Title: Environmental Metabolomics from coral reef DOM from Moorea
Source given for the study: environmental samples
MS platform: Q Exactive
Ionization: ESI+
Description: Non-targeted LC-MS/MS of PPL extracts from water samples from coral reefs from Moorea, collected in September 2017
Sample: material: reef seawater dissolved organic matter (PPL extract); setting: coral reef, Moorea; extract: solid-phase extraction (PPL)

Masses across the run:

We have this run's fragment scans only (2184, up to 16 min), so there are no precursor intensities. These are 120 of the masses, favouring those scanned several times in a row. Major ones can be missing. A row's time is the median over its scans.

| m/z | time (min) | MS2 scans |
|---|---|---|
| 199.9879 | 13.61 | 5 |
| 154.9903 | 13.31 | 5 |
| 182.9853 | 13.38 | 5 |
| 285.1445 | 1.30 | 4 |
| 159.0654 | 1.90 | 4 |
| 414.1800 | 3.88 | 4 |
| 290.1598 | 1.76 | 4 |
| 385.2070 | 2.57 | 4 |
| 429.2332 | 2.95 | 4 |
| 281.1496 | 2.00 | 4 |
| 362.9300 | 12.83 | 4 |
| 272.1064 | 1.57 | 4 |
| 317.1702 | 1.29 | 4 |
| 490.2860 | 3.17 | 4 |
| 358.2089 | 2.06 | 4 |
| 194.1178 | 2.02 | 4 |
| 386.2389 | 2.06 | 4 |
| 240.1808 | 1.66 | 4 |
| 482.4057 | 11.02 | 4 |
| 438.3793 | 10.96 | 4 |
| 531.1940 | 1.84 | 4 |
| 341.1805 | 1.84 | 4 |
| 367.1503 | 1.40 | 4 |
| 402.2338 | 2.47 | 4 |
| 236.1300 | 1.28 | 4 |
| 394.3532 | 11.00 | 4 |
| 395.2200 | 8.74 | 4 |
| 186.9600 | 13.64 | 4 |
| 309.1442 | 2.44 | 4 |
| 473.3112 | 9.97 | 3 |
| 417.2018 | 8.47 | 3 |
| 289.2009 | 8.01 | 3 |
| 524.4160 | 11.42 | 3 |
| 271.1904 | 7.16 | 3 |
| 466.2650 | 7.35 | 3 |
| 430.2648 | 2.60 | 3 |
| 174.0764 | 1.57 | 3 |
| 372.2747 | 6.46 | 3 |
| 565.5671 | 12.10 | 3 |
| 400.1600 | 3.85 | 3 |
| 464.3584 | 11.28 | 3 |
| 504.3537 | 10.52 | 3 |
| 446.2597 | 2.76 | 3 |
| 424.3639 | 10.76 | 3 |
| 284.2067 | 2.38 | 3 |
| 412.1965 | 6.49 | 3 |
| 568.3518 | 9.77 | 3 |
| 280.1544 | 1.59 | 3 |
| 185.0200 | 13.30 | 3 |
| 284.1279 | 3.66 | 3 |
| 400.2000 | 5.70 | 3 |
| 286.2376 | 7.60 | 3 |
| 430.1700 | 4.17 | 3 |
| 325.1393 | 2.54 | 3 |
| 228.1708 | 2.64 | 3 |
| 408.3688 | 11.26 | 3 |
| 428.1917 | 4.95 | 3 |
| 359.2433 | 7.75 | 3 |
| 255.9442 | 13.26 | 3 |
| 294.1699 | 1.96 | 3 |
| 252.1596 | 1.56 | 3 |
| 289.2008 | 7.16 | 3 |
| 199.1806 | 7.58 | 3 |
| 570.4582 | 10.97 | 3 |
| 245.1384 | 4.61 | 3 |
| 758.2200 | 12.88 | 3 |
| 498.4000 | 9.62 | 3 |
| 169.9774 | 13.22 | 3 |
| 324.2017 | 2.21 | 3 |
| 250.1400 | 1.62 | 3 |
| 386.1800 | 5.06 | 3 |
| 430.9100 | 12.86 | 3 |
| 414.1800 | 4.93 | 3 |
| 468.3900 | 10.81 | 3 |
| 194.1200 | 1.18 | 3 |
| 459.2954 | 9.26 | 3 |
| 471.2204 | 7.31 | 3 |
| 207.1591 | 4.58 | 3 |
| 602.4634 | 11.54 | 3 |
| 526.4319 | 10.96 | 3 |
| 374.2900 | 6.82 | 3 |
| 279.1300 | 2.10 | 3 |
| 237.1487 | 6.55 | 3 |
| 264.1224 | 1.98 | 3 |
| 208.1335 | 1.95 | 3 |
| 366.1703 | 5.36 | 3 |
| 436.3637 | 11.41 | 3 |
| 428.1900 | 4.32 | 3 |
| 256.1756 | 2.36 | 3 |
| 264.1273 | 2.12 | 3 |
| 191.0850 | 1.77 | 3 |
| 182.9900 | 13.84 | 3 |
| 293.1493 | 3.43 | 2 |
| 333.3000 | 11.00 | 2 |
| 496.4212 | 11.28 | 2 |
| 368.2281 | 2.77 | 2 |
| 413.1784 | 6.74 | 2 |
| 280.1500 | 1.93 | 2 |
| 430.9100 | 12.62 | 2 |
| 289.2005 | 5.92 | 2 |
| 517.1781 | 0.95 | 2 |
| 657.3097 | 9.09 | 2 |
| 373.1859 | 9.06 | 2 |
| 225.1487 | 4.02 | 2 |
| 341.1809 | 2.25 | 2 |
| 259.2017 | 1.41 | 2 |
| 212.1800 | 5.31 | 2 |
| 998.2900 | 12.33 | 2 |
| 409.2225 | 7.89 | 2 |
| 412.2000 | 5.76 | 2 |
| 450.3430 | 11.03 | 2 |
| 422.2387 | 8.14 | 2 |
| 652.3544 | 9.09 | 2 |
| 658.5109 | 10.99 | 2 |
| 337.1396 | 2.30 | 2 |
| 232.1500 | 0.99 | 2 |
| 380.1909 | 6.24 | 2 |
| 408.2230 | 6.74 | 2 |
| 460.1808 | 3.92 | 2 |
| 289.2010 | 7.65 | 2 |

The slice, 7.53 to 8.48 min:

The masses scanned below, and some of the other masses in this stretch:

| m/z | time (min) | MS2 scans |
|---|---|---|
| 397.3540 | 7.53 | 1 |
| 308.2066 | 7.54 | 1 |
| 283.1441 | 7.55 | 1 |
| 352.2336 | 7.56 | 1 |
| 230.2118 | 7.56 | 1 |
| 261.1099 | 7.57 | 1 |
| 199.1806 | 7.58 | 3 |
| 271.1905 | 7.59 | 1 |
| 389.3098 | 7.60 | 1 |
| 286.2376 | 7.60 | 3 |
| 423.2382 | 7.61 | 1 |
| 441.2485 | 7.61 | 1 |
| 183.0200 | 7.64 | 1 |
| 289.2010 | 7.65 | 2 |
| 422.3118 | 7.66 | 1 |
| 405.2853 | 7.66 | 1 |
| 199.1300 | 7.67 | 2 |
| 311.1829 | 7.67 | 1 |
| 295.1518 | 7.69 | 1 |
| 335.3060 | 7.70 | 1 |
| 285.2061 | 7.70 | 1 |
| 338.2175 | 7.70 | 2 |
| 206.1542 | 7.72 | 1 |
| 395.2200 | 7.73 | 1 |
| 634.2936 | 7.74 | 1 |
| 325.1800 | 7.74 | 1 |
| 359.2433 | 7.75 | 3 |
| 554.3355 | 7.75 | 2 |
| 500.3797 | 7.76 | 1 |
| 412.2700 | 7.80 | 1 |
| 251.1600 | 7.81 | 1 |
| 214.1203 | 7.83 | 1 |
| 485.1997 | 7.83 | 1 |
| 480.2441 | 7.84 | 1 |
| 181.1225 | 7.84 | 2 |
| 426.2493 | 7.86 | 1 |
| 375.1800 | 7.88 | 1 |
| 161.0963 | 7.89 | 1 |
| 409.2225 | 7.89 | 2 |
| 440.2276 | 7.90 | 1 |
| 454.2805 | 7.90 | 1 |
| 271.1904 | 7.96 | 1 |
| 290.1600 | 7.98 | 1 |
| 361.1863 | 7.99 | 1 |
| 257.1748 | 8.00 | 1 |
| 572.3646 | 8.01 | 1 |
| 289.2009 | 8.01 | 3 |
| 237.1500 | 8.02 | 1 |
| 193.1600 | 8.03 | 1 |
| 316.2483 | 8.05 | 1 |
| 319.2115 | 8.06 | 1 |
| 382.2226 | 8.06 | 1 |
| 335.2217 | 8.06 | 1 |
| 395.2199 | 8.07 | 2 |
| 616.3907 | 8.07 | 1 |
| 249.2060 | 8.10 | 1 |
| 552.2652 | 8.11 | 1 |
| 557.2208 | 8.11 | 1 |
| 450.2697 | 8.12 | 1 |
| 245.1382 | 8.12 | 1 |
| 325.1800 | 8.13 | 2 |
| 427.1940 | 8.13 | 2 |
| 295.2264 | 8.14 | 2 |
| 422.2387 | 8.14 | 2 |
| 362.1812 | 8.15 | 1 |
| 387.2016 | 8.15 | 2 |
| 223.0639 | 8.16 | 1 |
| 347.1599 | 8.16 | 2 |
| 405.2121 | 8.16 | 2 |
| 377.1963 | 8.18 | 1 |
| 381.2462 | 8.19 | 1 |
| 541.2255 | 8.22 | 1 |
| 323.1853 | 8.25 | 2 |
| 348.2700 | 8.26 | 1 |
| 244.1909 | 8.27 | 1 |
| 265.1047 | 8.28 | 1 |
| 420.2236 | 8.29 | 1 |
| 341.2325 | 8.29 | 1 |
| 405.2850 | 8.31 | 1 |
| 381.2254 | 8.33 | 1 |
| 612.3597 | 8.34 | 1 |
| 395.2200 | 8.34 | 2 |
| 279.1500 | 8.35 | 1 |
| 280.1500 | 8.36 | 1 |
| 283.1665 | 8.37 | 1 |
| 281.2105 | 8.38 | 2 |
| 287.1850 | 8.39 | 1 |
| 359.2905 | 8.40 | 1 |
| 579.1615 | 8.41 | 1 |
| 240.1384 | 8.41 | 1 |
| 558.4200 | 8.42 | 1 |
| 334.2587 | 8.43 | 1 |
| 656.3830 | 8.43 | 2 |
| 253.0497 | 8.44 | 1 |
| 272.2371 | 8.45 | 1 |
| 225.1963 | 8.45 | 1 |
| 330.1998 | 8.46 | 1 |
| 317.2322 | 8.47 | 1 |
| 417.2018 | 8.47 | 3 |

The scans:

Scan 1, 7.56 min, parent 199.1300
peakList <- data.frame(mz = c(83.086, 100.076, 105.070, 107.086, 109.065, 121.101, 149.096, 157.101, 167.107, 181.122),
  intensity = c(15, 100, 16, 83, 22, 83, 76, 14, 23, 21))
Ion formula C11H19O3+; adduct and structure open. Estimated probability 0.91.
Peak formulas, by exact mass: 83.086 = C6H11+ | 105.070 = C8H9+ | 107.086 = C8H11+ (loss of C3H8O3) | 109.065 = C7H9O+ (loss of C4H10O2) | 121.101 = C9H13+ (loss of C2H6O3) | 149.096 = C10H13O+ | 167.107 = C10H15O2+ (loss of CH4O) | 181.122 = C11H17O2+ (loss of H2O)

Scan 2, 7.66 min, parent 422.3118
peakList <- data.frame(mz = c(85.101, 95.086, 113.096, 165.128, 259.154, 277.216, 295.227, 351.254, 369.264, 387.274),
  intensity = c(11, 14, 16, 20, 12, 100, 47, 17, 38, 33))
A weak lead: MG 18:1;O3, C21H40O7, [M+NH4]+. Estimated probability 0.51.
Peak formulas, by exact mass: 85.101 = C6H13+ | 95.086 = C7H11+ | 113.096 = C7H13O+ | 165.128 = C11H17O+ | 277.216 = C18H29O2+ | 295.227 = C18H31O3+ | 351.254 = C21H35O4+ | 369.264 = C21H37O5+ (loss of 2 H2O + NH3) | 387.274 = C21H39O6+ (loss of H2O + NH3)

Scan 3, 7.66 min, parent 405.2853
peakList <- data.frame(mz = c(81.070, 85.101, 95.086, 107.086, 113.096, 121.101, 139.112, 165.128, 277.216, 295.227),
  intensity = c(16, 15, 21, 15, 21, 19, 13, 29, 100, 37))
Elutes with scan 2, and together they fit one molecule, C21H40O7, as [M+NH4]+ there and [M+H]+ here. A weak lead: MG 18:1;O3, C21H40O7, [M+H]+. Estimated probability 0.53.
Peak formulas, by exact mass: 81.070 = C6H9+ | 85.101 = C6H13+ | 95.086 = C7H11+ | 107.086 = C8H11+ | 113.096 = C7H13O+ | 121.101 = C9H13+ | 139.112 = C9H15O+ | 165.128 = C11H17O+ | 277.216 = C18H29O2+ | 295.227 = C18H31O3+

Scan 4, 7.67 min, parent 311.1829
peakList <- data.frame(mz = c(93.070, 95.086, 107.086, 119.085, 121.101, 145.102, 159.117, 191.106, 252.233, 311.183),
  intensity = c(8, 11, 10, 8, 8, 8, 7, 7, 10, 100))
Tentative composition C15H28NaO5+. Another ion of the same compound would help confirm this. Estimated probability 0.89.
Peak formulas, by exact mass: 93.070 = C7H9+ | 95.086 = C7H11+ | 107.086 = C8H11+ | 119.085 = C9H11+ | 121.101 = C9H13+ | 145.102 = C11H13+ | 159.117 = C12H15+ | 191.106 = C12H15O2+ | 311.183 = C15H28NaO5+ precursor

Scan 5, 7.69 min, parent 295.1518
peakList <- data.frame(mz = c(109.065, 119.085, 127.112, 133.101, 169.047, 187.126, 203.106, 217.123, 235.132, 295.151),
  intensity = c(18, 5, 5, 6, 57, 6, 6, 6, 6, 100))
Tentative composition C14H24NaO5+. Estimated probability 0.56.
Peak formulas, by exact mass: 109.065 = C7H9O+ | 119.085 = C9H11+ | 127.112 = C8H15O+ | 133.101 = C10H13+ | 169.047 = C6H10NaO4+ | 203.106 = C13H15O2+ | 217.123 = C14H17O2+ | 235.132 = C14H19O3+ | 295.151 = C14H24NaO5+ precursor

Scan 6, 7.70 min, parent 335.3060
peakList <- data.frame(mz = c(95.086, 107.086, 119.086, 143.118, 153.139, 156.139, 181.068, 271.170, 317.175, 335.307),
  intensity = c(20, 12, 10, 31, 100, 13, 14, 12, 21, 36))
Small ions: 156.139 C9H18NO+, 153.139 C9H17N2+, 143.118 C7H15N2O+, 119.086 C9H11+, 107.086 C8H11+, 95.086 C7H11+. Ranked ion formulas (unconfirmed): C21H39N2O+ 0.32. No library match.

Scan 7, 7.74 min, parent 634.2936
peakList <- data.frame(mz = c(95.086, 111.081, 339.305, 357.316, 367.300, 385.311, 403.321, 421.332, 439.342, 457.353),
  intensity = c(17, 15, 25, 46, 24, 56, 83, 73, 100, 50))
Small ions: 111.081 C7H11O+, 95.086 C7H11+. Formula: undetermined. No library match.

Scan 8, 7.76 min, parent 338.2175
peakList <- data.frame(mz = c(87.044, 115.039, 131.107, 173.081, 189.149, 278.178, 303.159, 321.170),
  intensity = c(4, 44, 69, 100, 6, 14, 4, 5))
Ion C15H32NO7+, likely [M+NH4]+ of C15H28O7; structure open. A better scan would help confirm this. Estimated probability 0.76.
Peak formulas, by exact mass: 115.039 = C5H7O3+ | 131.107 = C7H15O2+ | 173.081 = C8H13O4+ | 189.149 = C10H21O3+

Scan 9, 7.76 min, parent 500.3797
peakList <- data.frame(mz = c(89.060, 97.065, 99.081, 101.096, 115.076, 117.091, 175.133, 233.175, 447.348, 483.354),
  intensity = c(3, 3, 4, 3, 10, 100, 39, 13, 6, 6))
Likely PPG (8), CC(O)COC(C)COC(C)COC(C)COC(C)COC(C)COC(C)COC(C)CO (C24H50O9, [M+NH4]+). Estimated probability 0.77. Likely class: Organooxygen compounds.
Peak formulas, by exact mass: 99.081 = C6H11O+ | 115.076 = C6H11O2+ | 117.091 = C6H13O2+ | 175.133 = C9H19O3+ | 233.175 = C12H25O4+ | 483.354 = C24H51O9+ (loss of NH3)
Possible structures for C24H50O9 [M+NH4]+ (probability): PPG (8), CC(O)COC(C)COC(C)COC(C)COC(C)COC(C)COC(C)COC(C)CO, p=77% | OCCCOCCCOCCCOCCCOCCCOCCCOCCCOCCCO, p=5% | CC(O)COC(C)COC(C)COC(C)COCC(C)OCC(C)OCC(C)OCC(C)O, p=4% | none of these, p=14%

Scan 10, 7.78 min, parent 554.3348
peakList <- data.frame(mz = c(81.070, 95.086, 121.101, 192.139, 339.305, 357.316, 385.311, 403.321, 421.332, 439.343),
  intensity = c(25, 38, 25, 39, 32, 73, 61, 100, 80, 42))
Small ions: 121.101 C9H13+, 95.086 C7H11+, 81.070 C6H9+. Formula: undetermined. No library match.

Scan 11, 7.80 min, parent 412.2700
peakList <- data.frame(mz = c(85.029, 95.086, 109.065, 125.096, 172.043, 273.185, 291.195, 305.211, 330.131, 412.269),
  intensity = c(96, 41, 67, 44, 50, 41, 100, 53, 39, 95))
Tentative composition C22H38NO6+. Estimated probability 0.56.
Peak formulas, by exact mass: 85.029 = C4H5O2+ | 95.086 = C7H11+ | 109.065 = C7H9O+ | 125.096 = C8H13O+ | 291.195 = C18H27O3+ | 305.211 = C19H29O3+ | 412.269 = C22H38NO6+ precursor

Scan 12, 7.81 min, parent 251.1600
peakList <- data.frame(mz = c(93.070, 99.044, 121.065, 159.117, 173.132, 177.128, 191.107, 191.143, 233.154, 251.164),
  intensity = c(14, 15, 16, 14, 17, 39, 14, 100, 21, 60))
Small ions: 99.044 C5H7O2+. Formula: undetermined. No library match.

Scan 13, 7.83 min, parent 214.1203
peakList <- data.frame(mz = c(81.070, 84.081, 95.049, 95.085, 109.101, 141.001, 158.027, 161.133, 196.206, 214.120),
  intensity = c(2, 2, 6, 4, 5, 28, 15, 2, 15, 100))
Ion formula C12H17NNaO+; adduct and structure open. Another ion of the same compound would help confirm this.

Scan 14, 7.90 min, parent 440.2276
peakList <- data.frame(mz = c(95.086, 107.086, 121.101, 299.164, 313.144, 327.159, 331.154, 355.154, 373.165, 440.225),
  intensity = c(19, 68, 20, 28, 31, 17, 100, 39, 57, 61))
Ranked ion formulas (unconfirmed): C22H34NO8+ 0.84. If right, neutral C22H30O8, [M+NH4]+. Assuming C22H34NO8+: fragments: 373.165 C21H25O6+, 355.154 C21H23O5+, 331.154 C19H23O5+, 327.159 C20H23O4+, 313.144 C19H21O4+, 299.164 C19H23O3+, 121.101 C9H13+, 107.086 C8H11+, 95.086 C7H11+. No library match.

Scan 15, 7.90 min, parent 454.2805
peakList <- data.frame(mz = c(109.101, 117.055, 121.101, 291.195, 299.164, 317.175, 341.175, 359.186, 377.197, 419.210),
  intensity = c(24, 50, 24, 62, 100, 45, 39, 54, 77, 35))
Tentative composition C24H40NO7+. Estimated probability 0.65.
Peak formulas, by exact mass: 109.101 = C8H13+ | 117.055 = C5H9O3+ | 121.101 = C9H13+ | 291.195 = C18H27O3+ | 341.175 = C21H25O4+ | 359.186 = C21H27O5+ | 377.197 = C21H29O6+

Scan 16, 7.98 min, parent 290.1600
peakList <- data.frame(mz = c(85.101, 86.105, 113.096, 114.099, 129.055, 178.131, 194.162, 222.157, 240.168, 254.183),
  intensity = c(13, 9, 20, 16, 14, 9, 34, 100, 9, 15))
Ion formula C13H24NO6+; adduct and structure open. A better scan would help confirm this. Some main peaks are unassigned, so the spectrum may be mixed.

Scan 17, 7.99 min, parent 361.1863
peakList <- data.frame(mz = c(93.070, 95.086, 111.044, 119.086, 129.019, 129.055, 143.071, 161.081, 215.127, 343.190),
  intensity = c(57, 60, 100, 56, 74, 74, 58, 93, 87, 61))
Ion C17H29O8+, likely [M+H]+ of C17H28O8; structure open. Estimated probability 0.79.
Peak formulas, by exact mass: 93.070 = C7H9+ | 95.086 = C7H11+ | 111.044 = C6H7O2+ | 119.086 = C9H11+ | 129.019 = C5H5O4+ | 129.055 = C6H9O3+ | 143.071 = C7H11O3+ | 161.081 = C7H13O4+ | 215.127 = C11H19O4+

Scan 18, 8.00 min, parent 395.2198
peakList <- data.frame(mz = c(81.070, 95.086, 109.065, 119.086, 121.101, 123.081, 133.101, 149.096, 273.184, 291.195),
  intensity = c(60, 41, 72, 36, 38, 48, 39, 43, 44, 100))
Tentative composition C19H36ClO6+. Another ion of the same compound would help confirm this. Estimated probability 0.52.
Peak formulas, by exact mass: 81.070 = C6H9+ | 95.086 = C7H11+ | 109.065 = C7H9O+ | 119.086 = C9H11+ | 121.101 = C9H13+ | 123.081 = C8H11O+ | 133.101 = C10H13+ | 149.096 = C10H13O+ | 273.184 = C18H25O2+ | 291.195 = C18H27O3+

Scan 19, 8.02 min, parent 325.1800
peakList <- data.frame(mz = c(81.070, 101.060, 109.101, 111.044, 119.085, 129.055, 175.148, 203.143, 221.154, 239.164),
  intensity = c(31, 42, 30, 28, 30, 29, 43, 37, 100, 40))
Tentative composition C21H25O3+. A better scan would help confirm this. Estimated probability 0.87.
Peak formulas, by exact mass: 81.070 = C6H9+ | 101.060 = C5H9O2+ | 109.101 = C8H13+ | 111.044 = C6H7O2+ | 119.085 = C9H11+ | 129.055 = C6H9O3+ | 175.148 = C13H19+ | 203.143 = C14H19O+ | 221.154 = C14H21O2+

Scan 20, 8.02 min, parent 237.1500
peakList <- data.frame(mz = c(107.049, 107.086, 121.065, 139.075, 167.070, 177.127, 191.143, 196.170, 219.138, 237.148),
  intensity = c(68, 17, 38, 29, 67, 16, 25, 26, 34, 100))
Small ions: 121.065 C8H9O+, 107.086 C8H11+, 107.049 C7H7O+. Formula: undetermined. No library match.

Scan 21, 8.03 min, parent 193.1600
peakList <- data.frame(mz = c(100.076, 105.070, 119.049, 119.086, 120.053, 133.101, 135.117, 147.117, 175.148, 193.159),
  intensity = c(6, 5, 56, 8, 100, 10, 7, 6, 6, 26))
Small ions: 147.117 C11H15+, 135.117 C10H15+, 133.101 C10H13+, 119.086 C9H11+, 105.070 C8H9+. Formula: undetermined. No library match.

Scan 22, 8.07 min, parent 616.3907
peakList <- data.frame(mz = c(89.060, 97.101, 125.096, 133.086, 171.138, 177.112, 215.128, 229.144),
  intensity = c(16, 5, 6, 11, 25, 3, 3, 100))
Ranked ion formulas (unconfirmed): C28H58NO13+ 0.54. If right, neutral C28H54O13, [M+NH4]+. Assuming C28H58NO13+: fragments: 229.144 C12H21O4+, 171.138 C10H19O2+, 133.086 C6H13O3+, 125.096 C8H13O+, 97.101 C7H13+, 89.060 C4H9O2+. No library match.

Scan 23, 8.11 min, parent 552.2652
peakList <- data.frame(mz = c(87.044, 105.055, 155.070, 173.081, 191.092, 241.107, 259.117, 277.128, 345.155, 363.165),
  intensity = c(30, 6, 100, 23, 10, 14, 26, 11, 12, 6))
Likely CC(O)CC(=O)OC(C)CC(=O)OC(C)CC(=O)OC(C)CC(=O)OC(C)CC(=O)OC(C)CC(=O)O (C24H38O13, [M+NH4]+). Estimated probability 0.76. Likely class: Carboxylic acids and derivatives.
Peak formulas, by exact mass: 87.044 = C4H7O2+ | 105.055 = C4H9O3+ | 155.070 = C8H11O3+ | 173.081 = C8H13O4+ | 191.092 = C8H15O5+ | 241.107 = C12H17O5+ | 259.117 = C12H19O6+ | 277.128 = C12H21O7+ | 345.155 = C16H25O8+ | 363.165 = C16H27O9+
Possible structures for C24H38O13 [M+NH4]+ (probability): CC(O)CC(=O)OC(C)CC(=O)OC(C)CC(=O)OC(C)CC(=O)OC(C)CC(=O)OC(C)CC(=O)O, p=76% | none of these, p=24%

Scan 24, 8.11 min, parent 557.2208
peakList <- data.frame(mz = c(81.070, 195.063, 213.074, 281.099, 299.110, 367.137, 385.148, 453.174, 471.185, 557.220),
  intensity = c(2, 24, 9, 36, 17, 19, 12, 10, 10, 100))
Comes out with scan 23, and together they fit one molecule, C24H38O13, as [M+NH4]+ there and [M+Na]+ here. Likely CC(O)CC(=O)OC(C)CC(=O)OC(C)CC(=O)OC(C)CC(=O)OC(C)CC(=O)OC(C)CC(=O)O (C24H38O13, [M+Na]+). Estimated probability 0.79. Likely class: Carboxylic acids and derivatives.
Peak formulas, by exact mass: 81.070 = C6H9+ | 195.063 = C8H12NaO4+ | 213.074 = C8H14NaO5+ | 281.099 = C12H18NaO6+ | 299.110 = C12H20NaO7+ | 367.137 = C16H24NaO8+ | 385.148 = C16H26NaO9+ | 453.174 = C20H30NaO10+ | 557.220 = C24H38NaO13+ precursor
Possible structures for C24H38O13 [M+Na]+ (probability): CC(O)CC(=O)OC(C)CC(=O)OC(C)CC(=O)OC(C)CC(=O)OC(C)CC(=O)OC(C)CC(=O)O, p=79% | none of these, p=21%

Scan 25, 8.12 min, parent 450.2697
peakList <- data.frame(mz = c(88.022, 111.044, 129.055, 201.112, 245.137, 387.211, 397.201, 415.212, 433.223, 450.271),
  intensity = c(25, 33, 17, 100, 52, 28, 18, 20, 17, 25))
Tentative composition C21H40NO9+. Estimated probability 0.68.
Peak formulas, by exact mass: 111.044 = C6H7O2+ | 129.055 = C6H9O3+ | 201.112 = C10H17O4+ | 450.271 = C21H40NO9+ precursor

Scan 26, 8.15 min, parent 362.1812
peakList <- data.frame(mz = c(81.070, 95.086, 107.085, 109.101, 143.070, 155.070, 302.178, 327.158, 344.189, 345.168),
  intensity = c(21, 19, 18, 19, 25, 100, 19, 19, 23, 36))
Ion C16H28NO8+, likely [M+NH4]+ of C16H24O8; structure open. A better scan would help confirm this. Estimated probability 0.90.
Peak formulas, by exact mass: 81.070 = C6H9+ | 95.086 = C7H11+ | 107.085 = C8H11+ | 109.101 = C8H13+ | 143.070 = C7H11O3+ | 155.070 = C8H11O3+
Possible structures for C16H24O8 [M+NH4]+ (probability): CC1CC(=O)OC(C)CC(=O)OC(C)CC(=O)OC(C)CC(=O)O1, p=13% | none of these, p=87%

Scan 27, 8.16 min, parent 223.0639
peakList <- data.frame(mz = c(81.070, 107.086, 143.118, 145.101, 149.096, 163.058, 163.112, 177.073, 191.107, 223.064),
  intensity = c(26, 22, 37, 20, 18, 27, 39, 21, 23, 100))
Small ions: 107.086 C8H11+, 81.070 C6H9+. Formula: undetermined. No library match.

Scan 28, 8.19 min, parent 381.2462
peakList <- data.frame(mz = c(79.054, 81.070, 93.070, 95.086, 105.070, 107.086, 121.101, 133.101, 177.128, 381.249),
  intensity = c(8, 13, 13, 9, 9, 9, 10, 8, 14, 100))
Ranked ion formulas (unconfirmed): C22H37O3S+ 0.53. Assuming C22H37O3S+: fragment formulas: 177.128 C12H17O+, 133.101 C10H13+, 121.101 C9H13+, 107.086 C8H11+, 105.070 C8H9+, 95.086 C7H11+, 93.070 C7H9+, 81.070 C6H9+, 79.054 C6H7+. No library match.

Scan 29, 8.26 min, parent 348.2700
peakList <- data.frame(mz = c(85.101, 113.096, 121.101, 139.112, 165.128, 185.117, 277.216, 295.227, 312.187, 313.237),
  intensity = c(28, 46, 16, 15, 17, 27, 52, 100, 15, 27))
Small ions: 139.112 C9H15O+, 121.101 C9H13+, 113.096 C7H13O+, 85.101 C6H13+. Formula: undetermined. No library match.

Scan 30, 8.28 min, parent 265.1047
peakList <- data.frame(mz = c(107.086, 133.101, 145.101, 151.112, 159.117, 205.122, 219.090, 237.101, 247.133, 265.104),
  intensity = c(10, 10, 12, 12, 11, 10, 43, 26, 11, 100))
Tentative composition C12H18NaO5+. Estimated probability 0.64.
Peak formulas, by exact mass: 107.086 = C8H11+ | 133.101 = C10H13+ | 145.101 = C11H13+ | 151.112 = C10H15O+ | 265.104 = C12H18NaO5+ precursor

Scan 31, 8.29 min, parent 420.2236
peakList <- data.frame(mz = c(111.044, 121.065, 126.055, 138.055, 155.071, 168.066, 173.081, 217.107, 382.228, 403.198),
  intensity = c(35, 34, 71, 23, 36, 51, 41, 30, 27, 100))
Tentative composition C19H34NO9+. A better scan would help confirm this. Estimated probability 0.90.
Peak formulas, by exact mass: 111.044 = C6H7O2+ | 121.065 = C8H9O+ | 155.071 = C8H11O3+ | 168.066 = C8H10NO3+ | 173.081 = C8H13O4+ | 217.107 = C10H17O5+ | 403.198 = C19H31O9+ (loss of NH3)

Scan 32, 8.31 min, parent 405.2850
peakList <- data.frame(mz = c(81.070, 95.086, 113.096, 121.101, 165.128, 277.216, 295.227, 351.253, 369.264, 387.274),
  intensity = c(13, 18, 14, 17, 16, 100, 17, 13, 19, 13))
A weak lead: MG 18:1;O3, C21H40O7, [M+H]+. Estimated probability 0.54.
Peak formulas, by exact mass: 81.070 = C6H9+ | 95.086 = C7H11+ | 113.096 = C7H13O+ | 121.101 = C9H13+ | 165.128 = C11H17O+ | 277.216 = C18H29O2+ | 295.227 = C18H31O3+ | 351.253 = C21H35O4+ (loss of 3 H2O) | 369.264 = C21H37O5+ (loss of 2 H2O) | 387.274 = C21H39O6+ (loss of H2O)

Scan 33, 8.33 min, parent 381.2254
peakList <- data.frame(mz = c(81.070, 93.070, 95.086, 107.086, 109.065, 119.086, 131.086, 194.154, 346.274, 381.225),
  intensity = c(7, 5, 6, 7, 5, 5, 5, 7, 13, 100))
Small ions: 131.086 C10H11+, 119.086 C9H11+, 109.065 C7H9O+, 107.086 C8H11+, 95.086 C7H11+, 93.070 C7H9+, 81.070 C6H9+. Formula: undetermined. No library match.

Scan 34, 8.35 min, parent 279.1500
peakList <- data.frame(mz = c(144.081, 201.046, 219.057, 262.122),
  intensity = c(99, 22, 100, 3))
Ion formula C18H19N2O+; adduct and structure open.

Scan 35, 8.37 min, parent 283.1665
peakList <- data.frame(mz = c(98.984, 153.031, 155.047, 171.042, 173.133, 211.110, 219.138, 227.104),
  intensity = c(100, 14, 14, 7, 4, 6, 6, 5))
Ranked ion formulas (unconfirmed): C12H28O5P+ 0.12. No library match.

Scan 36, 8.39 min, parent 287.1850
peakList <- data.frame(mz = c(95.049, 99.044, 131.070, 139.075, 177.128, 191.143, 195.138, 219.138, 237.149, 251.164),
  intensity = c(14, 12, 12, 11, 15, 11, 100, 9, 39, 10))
Tentative composition C15H27O5+. Estimated probability 0.75.
Peak formulas, by exact mass: 95.049 = C6H7O+ | 99.044 = C5H7O2+ | 131.070 = C6H11O3+ | 139.075 = C8H11O2+ | 177.128 = C12H17O+ | 191.143 = C13H19O+ | 195.138 = C12H19O2+ (loss of C3H8O3) | 219.138 = C14H19O2+ | 237.149 = C14H21O3+ | 251.164 = C15H23O3+ (loss of 2 H2O)

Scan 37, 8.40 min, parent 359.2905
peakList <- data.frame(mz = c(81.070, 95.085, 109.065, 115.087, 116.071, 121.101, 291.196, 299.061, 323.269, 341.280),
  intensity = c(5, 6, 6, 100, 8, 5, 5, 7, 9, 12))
Likely 3-hydroxytetradecanoyl ornithine, CCCCCCCCCCCC(O)CC(=O)NC(CCCN)C(=O)O or a close isomer (C19H38N2O4, [M+H]+). Estimated probability 0.81.
Peak formulas, by exact mass: 81.070 = C6H9+ | 95.085 = C7H11+ | 109.065 = C7H9O+ | 115.087 = C5H11N2O+ | 116.071 = C5H10NO2+ | 121.101 = C9H13+ | 323.269 = C19H35N2O2+ (loss of 2 H2O) | 341.280 = C19H37N2O3+ (loss of H2O)
Possible structures for C19H38N2O4 [M+H]+ (probability): 3-hydroxytetradecanoyl ornithine, CCCCCCCCCCCC(O)CC(=O)NC(CCCN)C(=O)O, p=28% | none of these, p=72%

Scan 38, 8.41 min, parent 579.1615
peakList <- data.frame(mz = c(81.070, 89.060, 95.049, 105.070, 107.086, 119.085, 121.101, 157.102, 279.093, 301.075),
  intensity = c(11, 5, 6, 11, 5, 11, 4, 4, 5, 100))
Tentative composition C36H30NaO2P2+. Another ion of the same compound would help confirm this.

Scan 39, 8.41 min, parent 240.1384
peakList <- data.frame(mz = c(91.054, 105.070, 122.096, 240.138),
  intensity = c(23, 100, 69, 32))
Likely 2-phenyl-N-(2-phenylethyl)acetamide, O=C(Cc1ccccc1)NCCc1ccccc1 (C16H17NO, [M+H]+). Estimated probability 0.72. Likely class: Benzene and substituted derivatives.
Peak formulas, by exact mass: 91.054 = C7H7+ benzyl/tropylium | 105.070 = C8H9+ (*CCc1ccccc1) | 122.096 = C8H12N+ (*NCCc1ccccc1) | 240.138 = C16H18NO+ precursor
Possible structures for C16H17NO [M+H]+ (probability): 2-phenyl-N-(2-phenylethyl)acetamide, O=C(Cc1ccccc1)NCCc1ccccc1, p=72% | none of these, p=28%

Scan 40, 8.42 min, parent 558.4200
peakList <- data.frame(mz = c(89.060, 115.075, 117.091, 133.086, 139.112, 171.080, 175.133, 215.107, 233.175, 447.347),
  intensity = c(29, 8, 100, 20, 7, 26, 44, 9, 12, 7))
Tentatively PPG (9), CC(O)COC(C)COC(C)COC(C)COC(C)COC(C)COC(C)COC(C)COC(C)CO or a related isomer (C27H56O10, [M+NH4]+). Estimated probability 0.59.
Peak formulas, by exact mass: 89.060 = C4H9O2+ | 115.075 = C6H11O2+ | 117.091 = C6H13O2+ | 133.086 = C6H13O3+ | 139.112 = C9H15O+ | 171.080 = C12H11O+ | 175.133 = C9H19O3+ | 215.107 = C14H15O2+ | 233.175 = C12H25O4+
Possible structures for C27H56O10 [M+NH4]+ (probability): PPG (9), CC(O)COC(C)COC(C)COC(C)COC(C)COC(C)COC(C)COC(C)COC(C)CO, p=35% | none of these, p=65%

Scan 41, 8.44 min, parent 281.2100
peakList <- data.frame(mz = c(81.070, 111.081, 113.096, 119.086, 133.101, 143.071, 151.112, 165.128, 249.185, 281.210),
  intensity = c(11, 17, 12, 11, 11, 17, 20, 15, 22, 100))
Ion C17H29O3+, likely [M+H]+ of C17H28O3; structure open. Estimated probability 0.86.
Peak formulas, by exact mass: 81.070 = C6H9+ | 111.081 = C7H11O+ | 113.096 = C7H13O+ | 119.086 = C9H11+ | 133.101 = C10H13+ | 143.071 = C7H11O3+ | 151.112 = C10H15O+ | 165.128 = C11H17O+ | 249.185 = C16H25O2+ (loss of CH4O) | 281.210 = C17H29O3+ precursor

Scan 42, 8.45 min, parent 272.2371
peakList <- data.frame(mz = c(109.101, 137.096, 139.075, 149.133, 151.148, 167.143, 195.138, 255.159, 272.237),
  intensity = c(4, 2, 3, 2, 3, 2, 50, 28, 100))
Small ions: 151.148 C11H19+, 109.101 C8H13+. Formula: undetermined. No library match.

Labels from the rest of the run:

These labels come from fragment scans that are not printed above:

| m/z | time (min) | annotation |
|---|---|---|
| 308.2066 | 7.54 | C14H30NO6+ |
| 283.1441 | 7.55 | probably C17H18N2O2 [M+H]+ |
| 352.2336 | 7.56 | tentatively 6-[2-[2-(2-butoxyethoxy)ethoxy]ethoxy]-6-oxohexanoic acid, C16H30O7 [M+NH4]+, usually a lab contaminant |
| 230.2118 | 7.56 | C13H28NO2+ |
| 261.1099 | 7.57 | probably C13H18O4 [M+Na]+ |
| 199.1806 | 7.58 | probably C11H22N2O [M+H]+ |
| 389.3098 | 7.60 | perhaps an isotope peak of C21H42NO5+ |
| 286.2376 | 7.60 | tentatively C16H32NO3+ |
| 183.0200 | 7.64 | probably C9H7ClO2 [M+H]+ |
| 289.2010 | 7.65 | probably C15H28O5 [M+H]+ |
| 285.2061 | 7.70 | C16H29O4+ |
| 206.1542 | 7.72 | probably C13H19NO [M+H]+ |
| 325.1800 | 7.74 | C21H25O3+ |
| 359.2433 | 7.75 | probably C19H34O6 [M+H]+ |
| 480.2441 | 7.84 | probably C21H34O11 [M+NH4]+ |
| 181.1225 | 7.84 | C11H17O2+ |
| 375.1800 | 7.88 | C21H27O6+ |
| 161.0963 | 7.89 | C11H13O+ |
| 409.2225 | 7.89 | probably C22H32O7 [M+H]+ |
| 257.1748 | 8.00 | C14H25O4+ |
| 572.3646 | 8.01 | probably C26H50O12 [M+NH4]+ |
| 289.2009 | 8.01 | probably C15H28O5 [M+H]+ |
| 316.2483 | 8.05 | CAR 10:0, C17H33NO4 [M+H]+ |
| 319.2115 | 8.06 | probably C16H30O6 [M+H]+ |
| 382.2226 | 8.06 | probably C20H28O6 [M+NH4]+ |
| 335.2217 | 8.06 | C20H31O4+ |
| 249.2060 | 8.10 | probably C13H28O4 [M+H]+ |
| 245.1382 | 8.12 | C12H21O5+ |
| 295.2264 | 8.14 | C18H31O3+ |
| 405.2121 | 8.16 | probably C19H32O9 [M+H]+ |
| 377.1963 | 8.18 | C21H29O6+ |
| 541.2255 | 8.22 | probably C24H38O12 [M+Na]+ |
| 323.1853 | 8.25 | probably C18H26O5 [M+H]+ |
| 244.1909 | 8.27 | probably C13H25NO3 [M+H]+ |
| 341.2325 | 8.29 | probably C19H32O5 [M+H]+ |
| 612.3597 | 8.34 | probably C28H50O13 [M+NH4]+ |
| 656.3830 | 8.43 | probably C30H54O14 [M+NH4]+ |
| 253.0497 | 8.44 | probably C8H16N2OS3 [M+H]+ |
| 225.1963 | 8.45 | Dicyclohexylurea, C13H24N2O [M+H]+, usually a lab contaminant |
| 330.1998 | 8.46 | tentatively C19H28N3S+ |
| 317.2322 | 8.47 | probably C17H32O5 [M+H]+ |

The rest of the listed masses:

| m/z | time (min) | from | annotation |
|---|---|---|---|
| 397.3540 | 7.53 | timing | probably [2M+H]+ of the molecule that gives 199.1806 (C11H22N2O) |
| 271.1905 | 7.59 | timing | probably [M+H-H2O]+ of the molecule that gives 289.2010 (C15H28O5) |
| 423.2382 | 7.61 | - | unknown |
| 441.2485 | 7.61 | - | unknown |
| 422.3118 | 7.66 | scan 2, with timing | probably [M+NH4]+ of the molecule that gives 405.2853 (tentatively MG 18:1;O3) |
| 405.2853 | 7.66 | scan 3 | tentatively MG 18:1;O3, C21H40O7 [M+H]+ |
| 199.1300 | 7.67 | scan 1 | C11H19O3+ |
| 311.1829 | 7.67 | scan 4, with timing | probably [M+Na]+ of the molecule that gives 289.2010 (C15H28O5) |
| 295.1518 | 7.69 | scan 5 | tentatively C14H24NaO5+ |
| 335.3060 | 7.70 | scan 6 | unknown |
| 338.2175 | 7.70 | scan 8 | probably C15H28O7 [M+NH4]+ |
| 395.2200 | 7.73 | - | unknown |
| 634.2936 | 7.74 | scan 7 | unknown |
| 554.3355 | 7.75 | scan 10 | unknown |
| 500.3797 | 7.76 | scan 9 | likely PPG (8), C24H50O9 [M+NH4]+, usually a lab contaminant |
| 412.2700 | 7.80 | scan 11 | tentatively C22H38NO6+ |
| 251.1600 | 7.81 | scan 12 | unknown |
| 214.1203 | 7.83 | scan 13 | probably C12H17NNaO+ |
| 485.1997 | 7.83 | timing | probably [M+Na]+ of the molecule that gives 480.2441 (C21H34O11) |
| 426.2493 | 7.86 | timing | probably [M+NH4]+ of the molecule that gives 409.2225 (C22H32O7) |
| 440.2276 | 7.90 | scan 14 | unknown |
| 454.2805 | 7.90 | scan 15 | tentatively C24H40NO7+ |
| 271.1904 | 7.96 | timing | probably [M+H-H2O]+ of the molecule that gives 289.2009 (C15H28O5) |
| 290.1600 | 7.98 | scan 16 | probably C13H24NO6+ (the spectrum may be mixed) |
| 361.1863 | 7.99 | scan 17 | probably C17H28O8 [M+H]+ |
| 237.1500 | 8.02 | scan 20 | unknown |
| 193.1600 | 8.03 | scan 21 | unknown |
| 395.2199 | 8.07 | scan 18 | tentatively C19H36ClO6+ |
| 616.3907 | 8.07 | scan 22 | unknown |
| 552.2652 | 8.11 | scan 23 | likely CC(O)CC(=O)OC(C)CC(=O)OC(C)CC(=O)OC(C)CC(=O)OC(C)CC(=O)OC(C)CC(=O)O, C24H38O13 [M+NH4]+, usually a lab contaminant |
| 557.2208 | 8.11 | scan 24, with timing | probably [M+Na]+ of the molecule that gives 552.2652 (C24H38O13), usually a lab contaminant |
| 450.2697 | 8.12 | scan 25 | tentatively C21H40NO9+ |
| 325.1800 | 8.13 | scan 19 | tentatively C21H25O3+ |
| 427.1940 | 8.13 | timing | probably [M+Na]+ of the molecule that gives 405.2121 (C19H32O9) |
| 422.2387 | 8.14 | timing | probably [M+NH4]+ of the molecule that gives 405.2121 (C19H32O9) |
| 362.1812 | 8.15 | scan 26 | probably C16H24O8 [M+NH4]+ |
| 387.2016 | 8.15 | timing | probably [M+H-H2O]+ of the molecule that gives 405.2121 (C19H32O9) |
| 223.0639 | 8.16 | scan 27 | unknown |
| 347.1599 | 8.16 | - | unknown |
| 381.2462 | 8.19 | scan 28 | unknown |
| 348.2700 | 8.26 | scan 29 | unknown |
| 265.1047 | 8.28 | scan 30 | tentatively C12H18NaO5+ |
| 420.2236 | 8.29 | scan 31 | tentatively C19H34NO9+ |
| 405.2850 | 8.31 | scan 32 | tentatively MG 18:1;O3, C21H40O7 [M+H]+ |
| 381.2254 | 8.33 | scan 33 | unknown |
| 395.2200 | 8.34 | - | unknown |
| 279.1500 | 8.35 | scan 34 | probably C18H19N2O+ |
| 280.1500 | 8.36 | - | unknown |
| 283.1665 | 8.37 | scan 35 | unknown |
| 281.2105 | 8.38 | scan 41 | probably C17H28O3 [M+H]+ |
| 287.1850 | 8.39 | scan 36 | tentatively C15H27O5+ |
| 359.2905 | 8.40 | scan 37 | likely 3-hydroxytetradecanoyl ornithine or an isomer, C19H38N2O4 [M+H]+ |
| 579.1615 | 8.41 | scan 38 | tentatively C36H30NaO2P2+ |
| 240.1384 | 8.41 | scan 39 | likely 2-phenyl-N-(2-phenylethyl)acetamide, C16H17NO [M+H]+ |
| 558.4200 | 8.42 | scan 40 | tentatively PPG (9) or an isomer, C27H56O10 [M+NH4]+, usually a lab contaminant |
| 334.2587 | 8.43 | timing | probably [M+NH4]+ of the molecule that gives 317.2322 (C17H32O5) |
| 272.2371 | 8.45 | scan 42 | unknown |
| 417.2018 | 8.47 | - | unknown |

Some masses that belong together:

- At 7.58 min, 2 masses probably come from one molecule, C11H22N2O: 199.1806 [M+H]+ and 397.3540 [2M+H]+.
- At 7.65 min, 3 masses probably come from one molecule, C15H28O5: 289.2010 [M+H]+, 311.1829 [M+Na]+ and 271.1905 [M+H-H2O]+.
- At 7.66 min, 2 masses probably come from one molecule, tentatively MG 18:1;O3 (C21H40O7): 405.2853 [M+H]+ and 422.3118 [M+NH4]+.
- At 7.84 min, 2 masses probably come from one molecule, C21H34O11: 480.2441 [M+NH4]+ and 485.1997 [M+Na]+.
- At 7.89 min, 2 masses probably come from one molecule, C22H32O7: 409.2225 [M+H]+ and 426.2493 [M+NH4]+.
- At 8.01 min, 2 masses probably come from one molecule, C15H28O5: 289.2009 [M+H]+ and 271.1904 [M+H-H2O]+.
- At 8.11 min, 2 masses probably come from one molecule, likely CC(O)CC(=O)OC(C)CC(=O)OC(C)CC(=O)OC(C)CC(=O)OC(C)CC(=O)OC(C)CC(=O)O (C24H38O13), usually a lab contaminant: 552.2652 [M+NH4]+ and 557.2208 [M+Na]+.
- At 8.16 min, 4 masses probably come from one molecule, C19H32O9: 405.2121 [M+H]+, 427.1940 [M+Na]+, 422.2387 [M+NH4]+ and 387.2016 [M+H-H2O]+.
- At 8.47 min, 2 masses probably come from one molecule, C17H32O5: 317.2322 [M+H]+ and 334.2587 [M+NH4]+.